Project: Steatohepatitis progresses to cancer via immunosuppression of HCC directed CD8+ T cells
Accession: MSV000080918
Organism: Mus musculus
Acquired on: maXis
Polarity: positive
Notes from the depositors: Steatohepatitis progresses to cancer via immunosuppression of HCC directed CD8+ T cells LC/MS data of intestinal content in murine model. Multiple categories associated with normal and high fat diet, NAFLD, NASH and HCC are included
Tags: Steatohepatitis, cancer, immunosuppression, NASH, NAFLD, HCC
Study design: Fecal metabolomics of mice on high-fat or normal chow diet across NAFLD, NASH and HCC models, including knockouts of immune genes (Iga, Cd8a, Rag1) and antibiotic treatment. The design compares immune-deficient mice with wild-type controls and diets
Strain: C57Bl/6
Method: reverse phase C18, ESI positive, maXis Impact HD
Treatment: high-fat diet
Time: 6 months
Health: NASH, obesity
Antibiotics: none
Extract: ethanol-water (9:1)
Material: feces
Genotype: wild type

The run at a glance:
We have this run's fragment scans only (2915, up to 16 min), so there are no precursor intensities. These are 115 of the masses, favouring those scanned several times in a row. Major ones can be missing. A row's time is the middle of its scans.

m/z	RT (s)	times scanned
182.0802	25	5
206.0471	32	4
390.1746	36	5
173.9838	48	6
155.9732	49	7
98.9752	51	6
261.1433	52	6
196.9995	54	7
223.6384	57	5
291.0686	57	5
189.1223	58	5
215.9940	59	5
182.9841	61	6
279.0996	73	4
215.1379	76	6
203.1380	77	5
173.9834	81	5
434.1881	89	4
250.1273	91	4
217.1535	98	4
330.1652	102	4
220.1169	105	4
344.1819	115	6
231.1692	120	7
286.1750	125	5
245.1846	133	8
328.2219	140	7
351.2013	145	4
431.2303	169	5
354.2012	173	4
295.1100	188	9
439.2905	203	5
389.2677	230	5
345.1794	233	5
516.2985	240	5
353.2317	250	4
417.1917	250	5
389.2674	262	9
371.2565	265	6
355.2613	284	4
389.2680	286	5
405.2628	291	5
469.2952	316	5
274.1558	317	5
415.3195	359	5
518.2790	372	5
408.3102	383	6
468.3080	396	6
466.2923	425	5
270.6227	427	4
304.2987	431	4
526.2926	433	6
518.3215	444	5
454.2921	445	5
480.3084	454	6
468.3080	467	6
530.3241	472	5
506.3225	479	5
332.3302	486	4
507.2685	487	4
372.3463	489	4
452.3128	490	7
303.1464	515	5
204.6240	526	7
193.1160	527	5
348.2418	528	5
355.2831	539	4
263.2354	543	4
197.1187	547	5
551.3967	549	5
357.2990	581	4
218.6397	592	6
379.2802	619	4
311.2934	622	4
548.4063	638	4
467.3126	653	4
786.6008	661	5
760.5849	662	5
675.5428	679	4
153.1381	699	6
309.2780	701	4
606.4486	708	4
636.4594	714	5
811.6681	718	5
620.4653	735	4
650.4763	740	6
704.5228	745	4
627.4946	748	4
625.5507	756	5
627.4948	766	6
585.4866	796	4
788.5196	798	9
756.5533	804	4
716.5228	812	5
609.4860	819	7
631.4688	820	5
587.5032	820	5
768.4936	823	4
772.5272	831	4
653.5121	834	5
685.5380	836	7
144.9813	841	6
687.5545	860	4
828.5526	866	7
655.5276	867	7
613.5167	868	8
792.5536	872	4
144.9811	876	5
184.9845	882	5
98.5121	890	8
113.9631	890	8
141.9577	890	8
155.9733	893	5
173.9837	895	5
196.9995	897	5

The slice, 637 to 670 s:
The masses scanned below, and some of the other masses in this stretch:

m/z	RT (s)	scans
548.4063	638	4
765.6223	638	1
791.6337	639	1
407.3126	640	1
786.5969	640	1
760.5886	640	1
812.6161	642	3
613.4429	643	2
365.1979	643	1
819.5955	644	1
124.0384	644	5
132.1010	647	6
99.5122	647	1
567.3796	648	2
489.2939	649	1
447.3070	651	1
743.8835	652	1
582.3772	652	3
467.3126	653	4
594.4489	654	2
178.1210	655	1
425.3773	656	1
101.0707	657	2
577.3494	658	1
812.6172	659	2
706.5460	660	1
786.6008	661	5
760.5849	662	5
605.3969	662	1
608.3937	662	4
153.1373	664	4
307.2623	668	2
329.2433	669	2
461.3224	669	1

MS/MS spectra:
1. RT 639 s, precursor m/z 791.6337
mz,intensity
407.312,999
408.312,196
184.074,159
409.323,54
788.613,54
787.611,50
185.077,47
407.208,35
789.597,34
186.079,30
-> Ion formula probably C46H88NaO8+. (p = 0.58)

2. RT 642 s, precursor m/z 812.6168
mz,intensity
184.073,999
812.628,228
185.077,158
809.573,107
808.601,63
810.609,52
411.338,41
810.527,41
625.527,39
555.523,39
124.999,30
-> Lipid: PC 38:3 (C46H86NO8P, [M+H]+). Sum composition; the individual chains are not resolved.
Peaks: 184.073 C5H15NO4P+

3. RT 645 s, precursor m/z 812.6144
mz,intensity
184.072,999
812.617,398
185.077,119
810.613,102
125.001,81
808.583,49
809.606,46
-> Lipid: PC 38:3 (C46H86NO8P, [M+H]+). Sum composition; the individual chains are not resolved.
Peaks: 125.001 C2H6O4P+; 184.072 C5H15NO4P+; 812.617 C46H87NO8P+ (precursor)

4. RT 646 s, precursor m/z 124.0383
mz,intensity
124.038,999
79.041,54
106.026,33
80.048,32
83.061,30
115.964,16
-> Likely formula C6H5NO2 ([M+H]+, ion C6H6NO2+).

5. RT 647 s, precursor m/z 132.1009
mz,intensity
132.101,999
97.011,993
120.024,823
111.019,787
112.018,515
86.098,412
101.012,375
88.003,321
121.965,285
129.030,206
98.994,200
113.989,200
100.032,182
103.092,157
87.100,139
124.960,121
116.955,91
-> The ion is C6H14NO2+. This scan alone may not settle the call. Much of the strong signal is not assigned to this ion.

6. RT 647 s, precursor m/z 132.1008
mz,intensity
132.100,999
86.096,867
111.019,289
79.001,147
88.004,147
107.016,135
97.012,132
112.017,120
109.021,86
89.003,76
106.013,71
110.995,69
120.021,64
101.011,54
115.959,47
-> Ion formula probably C6H14NO2+.

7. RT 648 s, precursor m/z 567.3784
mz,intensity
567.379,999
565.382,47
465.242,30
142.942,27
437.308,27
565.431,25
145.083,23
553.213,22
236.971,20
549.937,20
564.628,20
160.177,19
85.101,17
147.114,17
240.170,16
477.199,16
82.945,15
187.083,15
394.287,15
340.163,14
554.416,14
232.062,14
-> The ion is C29H56N2NaO5S+. Another ion of the same compound would help confirm this.

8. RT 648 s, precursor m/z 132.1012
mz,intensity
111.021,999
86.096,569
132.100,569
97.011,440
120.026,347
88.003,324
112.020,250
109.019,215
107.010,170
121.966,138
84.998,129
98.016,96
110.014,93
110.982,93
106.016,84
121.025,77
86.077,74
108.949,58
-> The ion is C6H14NO2+. Much of the strong signal is not assigned to this ion.

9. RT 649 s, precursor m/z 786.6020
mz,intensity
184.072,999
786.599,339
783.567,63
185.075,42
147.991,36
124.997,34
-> PC 36:2, C44H84NO8P, [M+H]+; phosphatidylcholine by its class-specific fragments. Sum composition; the individual chains are not resolved.
Peaks: 184.072 C5H15NO4P+; 786.599 C44H85NO8P+ (precursor)

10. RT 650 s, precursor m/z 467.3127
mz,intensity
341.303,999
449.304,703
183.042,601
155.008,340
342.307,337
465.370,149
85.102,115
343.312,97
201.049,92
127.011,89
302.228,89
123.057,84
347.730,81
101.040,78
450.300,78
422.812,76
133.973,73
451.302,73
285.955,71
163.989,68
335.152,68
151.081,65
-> Precursor loses H2O to 449.304. By mass alone: 85.102 C6H13+. No confident formula. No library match.

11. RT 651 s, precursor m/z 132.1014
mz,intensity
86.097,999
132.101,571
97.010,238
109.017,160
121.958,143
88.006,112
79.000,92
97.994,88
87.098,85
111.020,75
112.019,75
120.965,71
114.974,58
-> [M+H]+ of C6H13NO2; a weak lead is Leucine, CC(C)CC(N)C(=O)O or something close to it. (p = 0.58). Likely class: Carboxylic acids and derivatives. This scan alone may not settle the call.
Peaks: 86.097 C5H12N+ loss of CH2O2; 132.101 C6H14NO2+ (precursor)

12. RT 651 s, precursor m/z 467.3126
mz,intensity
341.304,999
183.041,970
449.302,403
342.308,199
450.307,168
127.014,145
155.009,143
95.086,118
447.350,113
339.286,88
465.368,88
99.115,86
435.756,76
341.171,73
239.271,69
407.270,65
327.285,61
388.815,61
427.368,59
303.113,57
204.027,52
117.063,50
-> Likely formula C23H47O7P ([M+H]+, ion C23H48O7P+). (p = 0.85).
Peaks: 95.086 C7H11+; 99.115 C7H15+; 127.014 C2H8O4P+; 155.009 C3H8O5P+; 183.041 C5H12O5P+; 239.271 C17H35+; 327.285 C20H39O3+ loss of C3H9O4P; 339.286 C21H39O3+; 341.171 C14H30O7P+ loss of C9H18; 341.304 C21H41O3+ loss of C2H7O4P; 449.302 C23H46O6P+ loss of H2O
Ranked candidates for C23H47O7P [M+H]+: CCCCCCCCCCCCCCCCCC(=O)OCC(O)COP(=O)(O)OCC (in silico) (15%); CCCCCCCCCCCCCCCCCC(=O)OCC(O)COP(=O)(OC)OC (in silico) (6%); none of these (79%)

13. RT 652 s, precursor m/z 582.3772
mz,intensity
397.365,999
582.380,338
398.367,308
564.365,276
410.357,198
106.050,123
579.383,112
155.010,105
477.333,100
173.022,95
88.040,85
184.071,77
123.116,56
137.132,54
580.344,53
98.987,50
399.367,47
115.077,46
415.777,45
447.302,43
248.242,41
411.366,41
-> Tentatively the lipid LPS 22:0 (C28H56NO9P, [M+H]+). (p = 0.64).
Peaks: 88.040 C3H6NO2+; 106.050 C3H8NO3+; 123.116 C9H15+; 137.132 C10H17+; 155.010 C3H8O5P+; 184.071 C5H15NO4P+; 397.365 C25H49O3+ loss of C3H8NO6P; 447.302 C27H44O3P+; 477.333 C25H50O6P+ loss of C3H7NO3; 564.365 C28H55NO8P+ loss of H2O; 582.380 C28H57NO9P+ (precursor)

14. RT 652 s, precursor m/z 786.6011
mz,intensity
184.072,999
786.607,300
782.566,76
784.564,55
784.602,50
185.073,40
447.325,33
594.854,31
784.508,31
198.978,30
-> The ion is C44H85NO8P+. (p = 0.92). Likely class: Glycerophospholipids.
Peaks: 184.072 C5H15NO4P+

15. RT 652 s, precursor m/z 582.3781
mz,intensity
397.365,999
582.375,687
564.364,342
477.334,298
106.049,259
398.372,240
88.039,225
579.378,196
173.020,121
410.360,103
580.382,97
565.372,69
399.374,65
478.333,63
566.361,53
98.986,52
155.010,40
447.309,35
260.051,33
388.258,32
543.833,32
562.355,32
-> Tentatively the lipid LPS 22:0 (C28H56NO9P, [M+H]+). This scan alone may not settle the call. (p = 0.58).
Peaks: 88.039 C3H6NO2+; 106.049 C3H8NO3+; 173.020 C3H10O6P+; 397.365 C25H49O3+ loss of C3H8NO6P; 410.360 C25H48NO3+ loss of C3H9O6P; 477.334 C25H50O6P+ loss of C3H7NO3; 564.364 C28H55NO8P+ loss of H2O; 582.375 C28H57NO9P+ (precursor)

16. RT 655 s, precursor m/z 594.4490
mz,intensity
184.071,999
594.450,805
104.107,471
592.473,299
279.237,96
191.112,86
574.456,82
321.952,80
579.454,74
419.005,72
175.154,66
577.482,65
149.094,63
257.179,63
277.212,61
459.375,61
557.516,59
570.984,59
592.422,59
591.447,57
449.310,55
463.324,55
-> Level 3: LPC 23:0 | C31H64NO7P | [M+H]+.
Peaks: 104.107 C5H14NO+; 184.071 C5H15NO4P+; 594.450 C31H65NO7P+ (precursor)

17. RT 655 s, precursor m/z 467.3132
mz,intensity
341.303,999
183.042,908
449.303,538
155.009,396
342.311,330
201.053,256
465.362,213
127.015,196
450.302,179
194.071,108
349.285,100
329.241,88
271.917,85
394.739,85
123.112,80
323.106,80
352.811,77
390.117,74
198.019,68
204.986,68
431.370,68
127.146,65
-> Likely formula C23H47O7P ([M+H]+, ion C23H48O7P+). (p = 0.85).
Peaks: 127.015 C2H8O4P+; 127.146 C9H19+; 155.009 C3H8O5P+; 183.042 C5H12O5P+; 341.303 C21H41O3+ loss of C2H7O4P; 349.285 C19H42O3P+ loss of C4H6O4; 449.303 C23H46O6P+ loss of H2O
Ranked candidates for C23H47O7P [M+H]+: CCCCCCCCCCCCCCCCCC(=O)OCC(O)COP(=O)(O)OCC (in silico) (15%); CCCCCCCCCCCCCCCCCC(=O)OCC(O)COP(=O)(OC)OC (in silico) (6%); none of these (79%)

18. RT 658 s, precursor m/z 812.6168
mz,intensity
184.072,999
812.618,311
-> Fragments are those of a phosphatidylcholine. Mass fits PC 38:3, C46H86NO8P, as [M+H]+. Only the total of carbons and double bonds is known.
Peaks: 184.072 C5H15NO4P+; 812.618 C46H87NO8P+ (precursor)

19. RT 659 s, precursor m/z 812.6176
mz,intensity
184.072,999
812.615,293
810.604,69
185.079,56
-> Likely formula C46H86NO8P ([M+H]+, ion C46H87NO8P+). (p = 0.94). Likely class: Glycerophospholipids.
Peaks: 184.072 C5H15NO4P+; 185.079 C9H13O4+; 812.615 C46H87NO8P+ (precursor)

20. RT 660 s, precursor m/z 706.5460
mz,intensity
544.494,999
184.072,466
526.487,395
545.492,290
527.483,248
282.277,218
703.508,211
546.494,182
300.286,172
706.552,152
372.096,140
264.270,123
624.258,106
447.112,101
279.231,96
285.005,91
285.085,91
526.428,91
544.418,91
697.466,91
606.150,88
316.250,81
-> Precursor loses C6H10O5 to 544.494, C6H12O6 to 526.487. No confident formula. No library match.

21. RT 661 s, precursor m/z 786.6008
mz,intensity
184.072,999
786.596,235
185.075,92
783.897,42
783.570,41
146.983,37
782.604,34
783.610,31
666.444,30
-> Ion formula probably C44H85NO8P+. (p = 0.88). Likely class: Glycerophospholipids.
Peaks: 184.072 C5H15NO4P+; 786.596 C44H85NO8P+ (precursor)

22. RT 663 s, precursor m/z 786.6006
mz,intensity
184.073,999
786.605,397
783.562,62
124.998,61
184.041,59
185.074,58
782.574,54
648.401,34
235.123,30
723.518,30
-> Level 3: PC 36:2 | C44H84NO8P | [M+H]+. Sum composition; the individual chains are not resolved.
Peaks: 124.998 C2H6O4P+; 184.073 C5H15NO4P+; 786.605 C44H85NO8P+ (precursor)

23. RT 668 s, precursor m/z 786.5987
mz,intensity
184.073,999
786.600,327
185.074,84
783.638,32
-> Level 3: PC 36:2 | C44H84NO8P | [M+H]+. Only the total of carbons and double bonds is known.

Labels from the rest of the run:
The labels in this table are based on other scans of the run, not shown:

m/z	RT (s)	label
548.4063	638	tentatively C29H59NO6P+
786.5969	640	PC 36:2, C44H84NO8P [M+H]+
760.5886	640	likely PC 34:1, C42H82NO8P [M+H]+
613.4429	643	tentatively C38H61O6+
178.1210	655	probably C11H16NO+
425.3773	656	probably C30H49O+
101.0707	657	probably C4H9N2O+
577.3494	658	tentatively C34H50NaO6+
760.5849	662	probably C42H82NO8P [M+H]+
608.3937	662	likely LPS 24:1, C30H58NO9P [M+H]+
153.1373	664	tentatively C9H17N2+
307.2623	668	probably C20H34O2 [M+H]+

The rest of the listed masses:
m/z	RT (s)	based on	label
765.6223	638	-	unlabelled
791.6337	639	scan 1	tentatively C46H88NaO8+
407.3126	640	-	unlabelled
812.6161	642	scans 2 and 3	PC 38:3, C46H86NO8P [M+H]+
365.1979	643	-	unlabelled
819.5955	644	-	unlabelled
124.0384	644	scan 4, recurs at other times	probably C6H5NO2 [M+H]+ (perhaps background, or a peak's tail)
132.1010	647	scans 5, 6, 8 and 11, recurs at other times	tentatively Leucine or an isomer, C6H13NO2 [M+H]+ (perhaps background, or a peak's tail)
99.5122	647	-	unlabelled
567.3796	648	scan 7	probably C29H56N2NaO5S+
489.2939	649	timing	probably [M+Na]+ of the molecule that gives 467.3126 (C23H47O7P)
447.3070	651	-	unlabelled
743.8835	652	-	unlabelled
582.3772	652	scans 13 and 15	tentatively LPS 22:0, C28H56NO9P [M+H]+
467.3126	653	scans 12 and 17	probably C23H47O7P [M+H]+
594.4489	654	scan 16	LPC 23:0, C31H64NO7P [M+H]+
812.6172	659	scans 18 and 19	PC 38:3, C46H86NO8P [M+H]+
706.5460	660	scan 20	unlabelled
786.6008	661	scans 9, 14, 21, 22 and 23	PC 36:2, C44H84NO8P [M+H]+
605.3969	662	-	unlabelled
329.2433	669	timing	probably [M+Na]+ of the molecule that gives 307.2623 (C20H34O2)
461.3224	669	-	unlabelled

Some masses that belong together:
- At 653 s, 2 masses probably come from one molecule, C23H47O7P: 467.3126 [M+H]+ and 489.2939 [M+Na]+.
- At 668 s, 2 masses probably come from one molecule, C20H34O2: 307.2623 [M+H]+ and 329.2433 [M+Na]+.